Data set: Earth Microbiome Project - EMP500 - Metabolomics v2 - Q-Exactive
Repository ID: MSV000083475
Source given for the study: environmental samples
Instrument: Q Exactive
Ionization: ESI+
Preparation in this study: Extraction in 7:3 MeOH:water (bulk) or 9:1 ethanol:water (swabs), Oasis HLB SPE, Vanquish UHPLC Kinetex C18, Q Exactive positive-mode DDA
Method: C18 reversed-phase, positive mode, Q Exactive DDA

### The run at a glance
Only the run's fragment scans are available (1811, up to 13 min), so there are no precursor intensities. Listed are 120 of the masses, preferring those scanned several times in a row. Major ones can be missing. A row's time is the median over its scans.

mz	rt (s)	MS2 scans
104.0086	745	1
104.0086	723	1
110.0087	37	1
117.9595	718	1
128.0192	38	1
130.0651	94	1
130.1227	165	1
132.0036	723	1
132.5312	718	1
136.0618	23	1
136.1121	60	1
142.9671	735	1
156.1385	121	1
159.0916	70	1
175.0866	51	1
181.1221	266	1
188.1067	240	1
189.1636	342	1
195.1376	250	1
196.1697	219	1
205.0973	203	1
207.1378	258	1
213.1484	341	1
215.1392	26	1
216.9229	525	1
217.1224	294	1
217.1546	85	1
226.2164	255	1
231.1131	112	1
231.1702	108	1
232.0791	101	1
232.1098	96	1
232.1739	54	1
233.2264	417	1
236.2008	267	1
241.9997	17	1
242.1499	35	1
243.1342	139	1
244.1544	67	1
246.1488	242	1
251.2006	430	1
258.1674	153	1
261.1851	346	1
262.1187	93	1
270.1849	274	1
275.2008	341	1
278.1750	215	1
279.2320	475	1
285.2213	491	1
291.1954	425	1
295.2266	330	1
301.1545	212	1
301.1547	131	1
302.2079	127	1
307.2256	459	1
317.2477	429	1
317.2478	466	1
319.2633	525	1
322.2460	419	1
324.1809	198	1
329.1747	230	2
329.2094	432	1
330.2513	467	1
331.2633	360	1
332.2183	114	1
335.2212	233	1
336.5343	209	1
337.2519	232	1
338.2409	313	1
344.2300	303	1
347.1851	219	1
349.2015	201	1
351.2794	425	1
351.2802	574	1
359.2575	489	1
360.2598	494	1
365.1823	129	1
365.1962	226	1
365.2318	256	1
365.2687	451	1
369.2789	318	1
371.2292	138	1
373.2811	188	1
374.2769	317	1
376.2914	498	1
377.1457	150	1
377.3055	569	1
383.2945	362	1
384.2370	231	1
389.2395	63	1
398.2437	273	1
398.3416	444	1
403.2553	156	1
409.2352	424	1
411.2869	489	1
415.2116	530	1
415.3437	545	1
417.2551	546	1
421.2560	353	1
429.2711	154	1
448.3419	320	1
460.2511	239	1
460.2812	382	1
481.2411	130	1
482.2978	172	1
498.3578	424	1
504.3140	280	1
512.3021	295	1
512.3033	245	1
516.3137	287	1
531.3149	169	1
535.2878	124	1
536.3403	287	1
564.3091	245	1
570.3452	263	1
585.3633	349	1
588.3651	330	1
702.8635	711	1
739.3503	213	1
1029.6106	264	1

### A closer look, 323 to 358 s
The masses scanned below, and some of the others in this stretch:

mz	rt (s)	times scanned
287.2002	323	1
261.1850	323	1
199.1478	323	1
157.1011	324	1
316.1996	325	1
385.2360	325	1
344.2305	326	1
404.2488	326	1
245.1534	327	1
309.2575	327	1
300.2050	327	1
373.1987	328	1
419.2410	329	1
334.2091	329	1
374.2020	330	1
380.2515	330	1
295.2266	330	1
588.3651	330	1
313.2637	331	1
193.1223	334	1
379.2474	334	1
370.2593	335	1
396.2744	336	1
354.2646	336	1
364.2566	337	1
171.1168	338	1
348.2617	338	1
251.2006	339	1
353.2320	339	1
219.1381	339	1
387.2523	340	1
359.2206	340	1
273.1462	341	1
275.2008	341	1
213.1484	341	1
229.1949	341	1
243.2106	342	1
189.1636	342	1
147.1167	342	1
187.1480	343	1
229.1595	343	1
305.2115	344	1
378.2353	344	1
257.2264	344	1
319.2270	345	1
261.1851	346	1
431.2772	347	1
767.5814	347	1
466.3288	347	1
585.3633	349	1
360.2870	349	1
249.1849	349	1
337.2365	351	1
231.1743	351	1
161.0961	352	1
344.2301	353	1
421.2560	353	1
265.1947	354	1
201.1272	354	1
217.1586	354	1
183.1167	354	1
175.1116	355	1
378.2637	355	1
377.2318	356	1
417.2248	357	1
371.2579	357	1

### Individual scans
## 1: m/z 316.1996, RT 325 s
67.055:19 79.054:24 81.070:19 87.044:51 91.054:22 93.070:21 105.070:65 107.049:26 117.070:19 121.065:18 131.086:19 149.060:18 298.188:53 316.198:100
Best ion formula, uncertain: C20H27O3+. What was isolated is the M+1 isotope of that ion.

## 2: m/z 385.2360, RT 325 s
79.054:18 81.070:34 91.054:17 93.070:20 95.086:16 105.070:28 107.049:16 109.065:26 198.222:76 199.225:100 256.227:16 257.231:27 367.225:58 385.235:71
Best ion formula, uncertain: C24H33O4+. A better scan would help confirm this.
Chance of each structure for C24H32O4 [M+H]+: CC(CCC(=O)O)C1CCC2C3CC(=O)C4=CC(=O)C=CC4(C)C3CCC12C (in silico), p=0.10; CC(CCC(=O)O)C1CCC2C3C=CC4=CC(=O)C5OC5C4(C)C3CCC12C, p=0.05; none of these, p=0.85
Peak assignments: m/z 79.054 C6H7+; m/z 81.070 C6H9+; m/z 91.054 C7H7+; m/z 93.070 C7H9+; m/z 95.086 C7H11+; m/z 105.070 C8H9+; m/z 107.049 C7H7O+; m/z 109.065 C7H9O+; m/z 385.235 precursor

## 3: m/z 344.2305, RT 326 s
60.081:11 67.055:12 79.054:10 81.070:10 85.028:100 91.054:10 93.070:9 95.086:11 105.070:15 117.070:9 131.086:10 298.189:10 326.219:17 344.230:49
The ion is C22H31O3+. What was isolated is the M+1 isotope of that ion.

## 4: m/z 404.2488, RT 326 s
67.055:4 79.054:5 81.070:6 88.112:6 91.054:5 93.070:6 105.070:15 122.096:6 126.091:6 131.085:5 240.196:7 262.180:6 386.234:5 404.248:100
By mass alone: 126.091 C7H12NO+, 122.096 C8H12N+, 105.070 C8H9+, 93.070 C7H9+, 91.054 C7H7+, 88.112 C5H14N+, 81.070 C6H9+, 79.054 C6H7+, 67.055 C5H7+. Commonly read as 91.054 (benzyl or tropylium), though other structures fit. Formula: undetermined. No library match.

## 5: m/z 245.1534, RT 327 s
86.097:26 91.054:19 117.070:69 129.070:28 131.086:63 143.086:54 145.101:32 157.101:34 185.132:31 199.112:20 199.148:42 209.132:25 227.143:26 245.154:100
Losses from the precursor: H2O to 227.143, 2 H2O to 209.132, CH2O2 to 199.148, C2H4O2 to 185.132. By mass alone: 157.101 C12H13+, 143.086 C11H11+, 129.070 C10H9+, 117.070 C9H9+, 91.054 C7H7+, 86.097 C5H12N+. Commonly read as 91.054 (benzyl or tropylium), 86.097 (leucine or isoleucine immonium), though other structures fit. Formula: undetermined. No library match.

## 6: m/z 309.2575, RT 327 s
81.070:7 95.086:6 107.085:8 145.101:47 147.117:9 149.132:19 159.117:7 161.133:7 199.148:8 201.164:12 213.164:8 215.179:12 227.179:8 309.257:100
Ranked ion formulas (unconfirmed): C23H33+, score 0.86. Assuming C23H33+: assigned product ions: 227.179 C17H23+, 215.179 C16H23+, 213.164 C16H21+, 201.164 C15H21+, 199.148 C15H19+, 161.133 C12H17+, 159.117 C12H15+, 149.132 C11H17+, 147.117 C11H15+, 107.085 C8H11+, 95.086 C7H11+, 81.070 C6H9+. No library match.

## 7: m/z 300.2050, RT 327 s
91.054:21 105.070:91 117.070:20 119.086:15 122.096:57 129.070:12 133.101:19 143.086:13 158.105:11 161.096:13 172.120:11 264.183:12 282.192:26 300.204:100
Best ion formula, uncertain: C20H27O2+. What was isolated is the M+1 isotope of that ion.

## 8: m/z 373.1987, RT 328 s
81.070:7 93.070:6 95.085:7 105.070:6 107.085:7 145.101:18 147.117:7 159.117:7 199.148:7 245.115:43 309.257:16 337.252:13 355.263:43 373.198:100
Ion C20H30NaO5+, likely [M+Na]+ of C20H30O5; structure open.
Chance of each structure for C20H30O5 [M+Na]+: O=C1OC(CO)(COC(=O)C2CCCCC2)CC1=CC1CCCCC1, p=0.10; none of these, p=0.90
Peak assignments: m/z 81.070 C6H9+; m/z 93.070 C7H9+; m/z 95.085 C7H11+; m/z 105.070 C8H9+; m/z 107.085 C8H11+; m/z 147.117 C11H15+; m/z 159.117 C12H15+; m/z 199.148 C15H19+ (loss of C5H11NaO5); m/z 245.115 C13H18NaO3+ (loss of C7H12O2); m/z 373.198 precursor

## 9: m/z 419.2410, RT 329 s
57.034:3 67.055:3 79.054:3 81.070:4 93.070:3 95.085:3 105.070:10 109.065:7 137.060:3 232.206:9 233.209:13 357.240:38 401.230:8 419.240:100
Best ion formula, uncertain: C22H36NaO6+.
Peak assignments: m/z 57.034 C3H5O+; m/z 67.055 C5H7+; m/z 79.054 C6H7+; m/z 81.070 C6H9+; m/z 93.070 C7H9+; m/z 95.085 C7H11+; m/z 105.070 C8H9+; m/z 109.065 C7H9O+; m/z 137.060 C8H9O2+; m/z 357.240 C21H34NaO3+ (loss of CH2O3); m/z 401.230 C22H34NaO5+ (loss of H2O); m/z 419.240 precursor

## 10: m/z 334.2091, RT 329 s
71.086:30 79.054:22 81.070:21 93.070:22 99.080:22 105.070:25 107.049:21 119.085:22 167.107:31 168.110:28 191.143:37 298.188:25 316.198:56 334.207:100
The ion is C20H29O4+. What was isolated is the M+1 isotope of that ion.

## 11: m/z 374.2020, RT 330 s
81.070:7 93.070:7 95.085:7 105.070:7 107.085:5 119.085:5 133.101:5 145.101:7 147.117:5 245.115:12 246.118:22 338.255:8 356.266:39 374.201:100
Ion C20H30NaO5+, likely [M+Na]+ of C20H30O5; structure open. What was isolated is the M+1 isotope of that ion.

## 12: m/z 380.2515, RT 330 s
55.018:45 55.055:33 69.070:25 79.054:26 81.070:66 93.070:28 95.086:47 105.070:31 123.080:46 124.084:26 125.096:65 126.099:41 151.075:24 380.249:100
The ion is C22H35O5+. What was isolated is the M+1 isotope of that ion.

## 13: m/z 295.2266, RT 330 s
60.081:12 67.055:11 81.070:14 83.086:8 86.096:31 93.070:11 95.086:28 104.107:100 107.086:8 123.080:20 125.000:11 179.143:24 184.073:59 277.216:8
By mass alone: 123.080 C8H11O+, 107.086 C8H11+, 104.107 C5H14NO+, 95.086 C7H11+, 93.070 C7H9+, 86.096 C5H12N+, 83.086 C6H11+, 81.070 C6H9+, 67.055 C5H7+, 60.081 C3H10N+. Commonly read as 104.107 (choline), though other structures fit. Formula: undetermined. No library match.

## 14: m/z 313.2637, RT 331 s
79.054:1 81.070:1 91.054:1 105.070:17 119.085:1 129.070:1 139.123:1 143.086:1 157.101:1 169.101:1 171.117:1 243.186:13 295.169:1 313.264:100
Best ion formula, uncertain: C21H33N2+.
Peak assignments: m/z 79.054 C6H7+; m/z 81.070 C6H9+; m/z 91.054 C7H7+; m/z 105.070 C8H9+; m/z 119.085 C9H11+ (loss of C12H22N2); m/z 129.070 C10H9+ (loss of C11H24N2); m/z 139.123 C8H15N2+ (loss of C13H18); m/z 143.086 C11H11+ (loss of C10H22N2); m/z 157.101 C12H13+ (loss of C9H20N2); m/z 169.101 C13H13+ (loss of C8H20N2); m/z 171.117 C13H15+ (loss of C8H18N2); m/z 243.186 C16H23N2+ (loss of C5H10); m/z 313.264 precursor

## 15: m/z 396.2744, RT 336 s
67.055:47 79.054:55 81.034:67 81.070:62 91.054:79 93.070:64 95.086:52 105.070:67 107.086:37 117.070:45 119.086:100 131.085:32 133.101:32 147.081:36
Ion C22H38NO5+, likely [M+NH4]+ of C22H34O5; structure open.
Peak assignments: m/z 67.055 C5H7+; m/z 79.054 C6H7+; m/z 81.034 C5H5O+; m/z 81.070 C6H9+; m/z 91.054 C7H7+; m/z 93.070 C7H9+; m/z 95.086 C7H11+; m/z 105.070 C8H9+; m/z 107.086 C8H11+; m/z 117.070 C9H9+; m/z 119.086 C9H11+; m/z 147.081 C10H11O+

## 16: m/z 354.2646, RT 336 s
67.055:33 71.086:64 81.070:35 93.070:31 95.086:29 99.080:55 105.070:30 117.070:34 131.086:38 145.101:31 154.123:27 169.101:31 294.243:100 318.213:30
Losses from the precursor: C2H4O2 to 294.243. Ranked ion formulas (unconfirmed): C20H36NO4+, score 0.75. Assuming C20H36NO4+: fragments: 294.243 C18H32NO2+, 169.101 C13H13+, 154.123 C9H16NO+, 117.070 C9H9+, 105.070 C8H9+, 99.080 C6H11O+, 95.086 C7H11+, 93.070 C7H9+, 81.070 C6H9+, 71.086 C5H11+, 67.055 C5H7+. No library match.

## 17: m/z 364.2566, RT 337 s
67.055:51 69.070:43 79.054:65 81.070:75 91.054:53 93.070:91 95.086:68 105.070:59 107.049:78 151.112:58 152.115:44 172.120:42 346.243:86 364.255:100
The ion is C22H35O4+. What was isolated is the M+1 isotope of that ion.

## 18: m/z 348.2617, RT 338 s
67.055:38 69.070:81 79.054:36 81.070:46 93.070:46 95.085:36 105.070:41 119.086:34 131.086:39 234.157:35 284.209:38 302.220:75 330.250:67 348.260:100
The ion is C22H35O3+. What was isolated is the M+1 isotope of that ion.

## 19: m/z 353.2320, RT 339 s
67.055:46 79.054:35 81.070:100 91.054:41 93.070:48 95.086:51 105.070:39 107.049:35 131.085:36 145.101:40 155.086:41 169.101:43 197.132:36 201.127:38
Ion C20H33O5+, likely [M+H]+ of C20H32O5; structure open.
Peak assignments: m/z 67.055 C5H7+; m/z 79.054 C6H7+; m/z 81.070 C6H9+; m/z 91.054 C7H7+; m/z 93.070 C7H9+; m/z 95.086 C7H11+; m/z 105.070 C8H9+; m/z 107.049 C7H7O+; m/z 155.086 C12H11+; m/z 169.101 C13H13+

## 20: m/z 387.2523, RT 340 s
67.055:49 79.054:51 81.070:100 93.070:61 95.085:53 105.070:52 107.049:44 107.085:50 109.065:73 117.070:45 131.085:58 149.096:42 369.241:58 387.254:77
Best ion formula, uncertain: C24H35O4+.
Peak assignments: m/z 67.055 C5H7+; m/z 79.054 C6H7+; m/z 81.070 C6H9+; m/z 93.070 C7H9+; m/z 95.085 C7H11+; m/z 105.070 C8H9+; m/z 107.049 C7H7O+; m/z 107.085 C8H11+; m/z 109.065 C7H9O+; m/z 117.070 C9H9+; m/z 149.096 C10H13O+; m/z 387.254 precursor

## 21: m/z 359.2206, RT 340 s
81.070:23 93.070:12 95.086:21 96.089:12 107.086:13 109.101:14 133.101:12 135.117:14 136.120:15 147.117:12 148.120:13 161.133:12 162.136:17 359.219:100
By mass alone: 161.133 C12H17+, 147.117 C11H15+, 135.117 C10H15+, 109.101 C8H13+, 107.086 C8H11+, 95.086 C7H11+, 93.070 C7H9+, 81.070 C6H9+. Formula: undetermined. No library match.

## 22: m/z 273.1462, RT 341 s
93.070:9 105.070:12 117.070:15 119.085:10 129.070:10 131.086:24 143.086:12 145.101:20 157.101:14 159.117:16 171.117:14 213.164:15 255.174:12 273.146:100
Ion C15H22NaO3+, likely [M+Na]+ of C15H22O3; structure open.
Peak assignments: m/z 93.070 C7H9+ (loss of C8H13NaO3); m/z 105.070 C8H9+ (loss of C7H13NaO3); m/z 117.070 C9H9+ (loss of C6H13NaO3); m/z 119.085 C9H11+ (loss of C6H11NaO3); m/z 129.070 C10H9+; m/z 143.086 C11H11+; m/z 157.101 C12H13+; m/z 159.117 C12H15+ (loss of C3H7NaO3); m/z 171.117 C13H15+; m/z 273.146 precursor

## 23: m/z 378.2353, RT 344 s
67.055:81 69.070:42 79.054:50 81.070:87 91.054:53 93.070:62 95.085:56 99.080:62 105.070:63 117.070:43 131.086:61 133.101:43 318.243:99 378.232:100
Best ion formula, uncertain: C22H33O5+. What was isolated is the M+1 isotope of that ion.

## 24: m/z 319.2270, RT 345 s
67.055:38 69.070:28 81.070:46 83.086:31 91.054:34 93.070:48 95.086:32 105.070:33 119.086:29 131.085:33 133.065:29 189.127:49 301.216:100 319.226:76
[M+H-H2O]+, C20H32O4, CCCCCC(O)C=CC1C=CC(=O)C1CCCCCCC(=O)O, Prostaglandin A1 [level 2]. Class: Lipids and lipid-like molecules > Fatty Acyls.
Peak assignments: m/z 67.055 C5H7+; m/z 69.070 C5H9+; m/z 81.070 C6H9+; m/z 83.086 C6H11+; m/z 91.054 C7H7+; m/z 93.070 C7H9+; m/z 95.086 C7H11+; m/z 105.070 C8H9+; m/z 119.086 C9H11+; m/z 133.065 C9H9O+ (loss of C11H22O2); m/z 189.127 C13H17O+ (loss of C7H14O2); m/z 301.216 C20H29O2+ (loss of H2O); m/z 319.226 precursor

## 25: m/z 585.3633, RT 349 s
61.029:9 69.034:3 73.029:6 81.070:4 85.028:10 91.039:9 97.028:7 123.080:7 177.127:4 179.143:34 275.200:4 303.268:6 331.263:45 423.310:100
The ion is C31H53O10+.
Peak assignments: m/z 61.029 C2H5O2+; m/z 73.029 C3H5O2+; m/z 85.028 C4H5O2+; m/z 91.039 C3H7O3+; m/z 97.028 C5H5O2+; m/z 123.080 C8H11O+; m/z 179.143 C12H19O+; m/z 303.268 C21H35O+; m/z 331.263 C22H35O2+; m/z 423.310 C25H43O5+ (loss of C6H10O5)

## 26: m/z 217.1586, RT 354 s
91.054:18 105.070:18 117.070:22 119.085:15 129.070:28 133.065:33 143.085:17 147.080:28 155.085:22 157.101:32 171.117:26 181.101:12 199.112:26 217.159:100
The ion is C15H21O+.
Peak assignments: m/z 91.054 C7H7+ (loss of C8H14O); m/z 105.070 C8H9+ (loss of C7H12O); m/z 117.070 C9H9+ (loss of C6H12O); m/z 119.085 C9H11+ (loss of C6H10O); m/z 129.070 C10H9+ (loss of C5H12O); m/z 133.065 C9H9O+ (loss of C6H12); m/z 143.085 C11H11+ (loss of C4H10O); m/z 147.080 C10H11O+ (loss of C5H10); m/z 155.085 C12H11+; m/z 157.101 C12H13+ (loss of C3H8O); m/z 171.117 C13H15+ (loss of C2H6O); m/z 217.159 precursor

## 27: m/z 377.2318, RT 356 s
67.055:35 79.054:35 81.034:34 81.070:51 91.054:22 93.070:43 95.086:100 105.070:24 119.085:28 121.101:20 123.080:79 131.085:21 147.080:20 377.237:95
Level 3: related to the [M+H]+ ion of 4-acetyloxy-8-(3-oxo-2-pent-2-enylcyclopenten-1-yl)octanoic acid, CCC=CCC1=C(CCCCC(CCC(=O)O)OC(C)=O)CCC1=O, with +C2H2 (+26.0157 Da). Ion C22H33O5+, neutral C22H32O5. The scaffold is a hypothesis.
Peak assignments: m/z 67.055 C5H7+; m/z 79.054 C6H7+; m/z 81.034 C5H5O+; m/z 81.070 C6H9+; m/z 91.054 C7H7+; m/z 93.070 C7H9+; m/z 95.086 C7H11+; m/z 105.070 C8H9+; m/z 119.085 C9H11+; m/z 121.101 C9H13+; m/z 123.080 C8H11O+; m/z 147.080 C10H11O+

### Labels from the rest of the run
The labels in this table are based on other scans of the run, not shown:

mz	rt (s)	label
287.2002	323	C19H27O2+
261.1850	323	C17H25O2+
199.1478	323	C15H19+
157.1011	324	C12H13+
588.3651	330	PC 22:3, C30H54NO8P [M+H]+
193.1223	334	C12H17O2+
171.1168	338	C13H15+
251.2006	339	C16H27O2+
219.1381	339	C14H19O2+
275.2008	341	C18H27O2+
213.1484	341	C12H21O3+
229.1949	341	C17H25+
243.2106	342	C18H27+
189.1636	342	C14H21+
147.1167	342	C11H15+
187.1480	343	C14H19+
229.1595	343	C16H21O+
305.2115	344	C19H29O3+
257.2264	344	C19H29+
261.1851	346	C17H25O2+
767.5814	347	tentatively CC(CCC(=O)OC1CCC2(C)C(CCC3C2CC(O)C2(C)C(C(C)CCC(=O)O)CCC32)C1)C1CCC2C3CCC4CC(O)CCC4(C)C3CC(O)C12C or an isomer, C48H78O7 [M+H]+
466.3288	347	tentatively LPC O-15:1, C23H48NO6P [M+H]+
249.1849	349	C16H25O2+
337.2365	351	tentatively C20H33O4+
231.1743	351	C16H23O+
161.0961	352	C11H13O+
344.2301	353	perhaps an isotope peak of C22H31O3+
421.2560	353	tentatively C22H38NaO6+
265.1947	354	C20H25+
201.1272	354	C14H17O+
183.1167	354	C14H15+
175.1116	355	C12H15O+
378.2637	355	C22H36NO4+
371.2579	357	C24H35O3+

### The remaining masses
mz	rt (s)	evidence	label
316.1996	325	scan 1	perhaps an isotope peak of C20H27O3+
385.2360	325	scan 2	tentatively C24H33O4+
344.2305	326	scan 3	perhaps an isotope peak of C22H31O3+
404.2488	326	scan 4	no label
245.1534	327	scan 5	no label
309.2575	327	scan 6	no label
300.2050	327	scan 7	perhaps an isotope peak of C20H27O2+
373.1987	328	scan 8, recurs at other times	probably C20H30O5 [M+Na]+ (perhaps background, or a peak's tail)
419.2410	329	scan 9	tentatively C22H36NaO6+
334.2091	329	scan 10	perhaps an isotope peak of C20H29O4+
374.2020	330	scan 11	perhaps an isotope peak of C20H30NaO5+
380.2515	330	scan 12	perhaps an isotope peak of C22H35O5+
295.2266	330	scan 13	no label
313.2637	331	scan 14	tentatively C21H33N2+
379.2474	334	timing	probably [M+H]+ of the molecule that gives 396.2744 (C22H34O5)
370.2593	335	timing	probably [M+NH4]+ of the molecule that gives 353.2320 (C20H32O5)
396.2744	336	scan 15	probably C22H34O5 [M+NH4]+
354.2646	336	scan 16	no label
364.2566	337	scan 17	perhaps an isotope peak of C22H35O4+
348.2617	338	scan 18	perhaps an isotope peak of C22H35O3+
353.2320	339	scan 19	probably C20H32O5 [M+H]+
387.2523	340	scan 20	tentatively C24H35O4+
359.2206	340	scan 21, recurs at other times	no label (perhaps background, or a peak's tail)
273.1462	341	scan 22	probably C15H22O3 [M+Na]+
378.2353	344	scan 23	perhaps an isotope peak of C22H33O5+
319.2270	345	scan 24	putatively Prostaglandin A1, C20H32O4 [M+H-H2O]+
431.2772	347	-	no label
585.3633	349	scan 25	C31H53O10+
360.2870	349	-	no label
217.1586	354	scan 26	C15H21O+
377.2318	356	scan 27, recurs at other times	probably C22H32O5 [M+H]+ (perhaps background, or a peak's tail)
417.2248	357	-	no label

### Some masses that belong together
- At 336 s, 2 masses probably come from one molecule, C22H34O5: 396.2744 [M+NH4]+ and 379.2474 [M+H]+.
- At 339 s, 2 masses probably come from one molecule, C20H32O5: 353.2320 [M+H]+ and 370.2593 [M+NH4]+.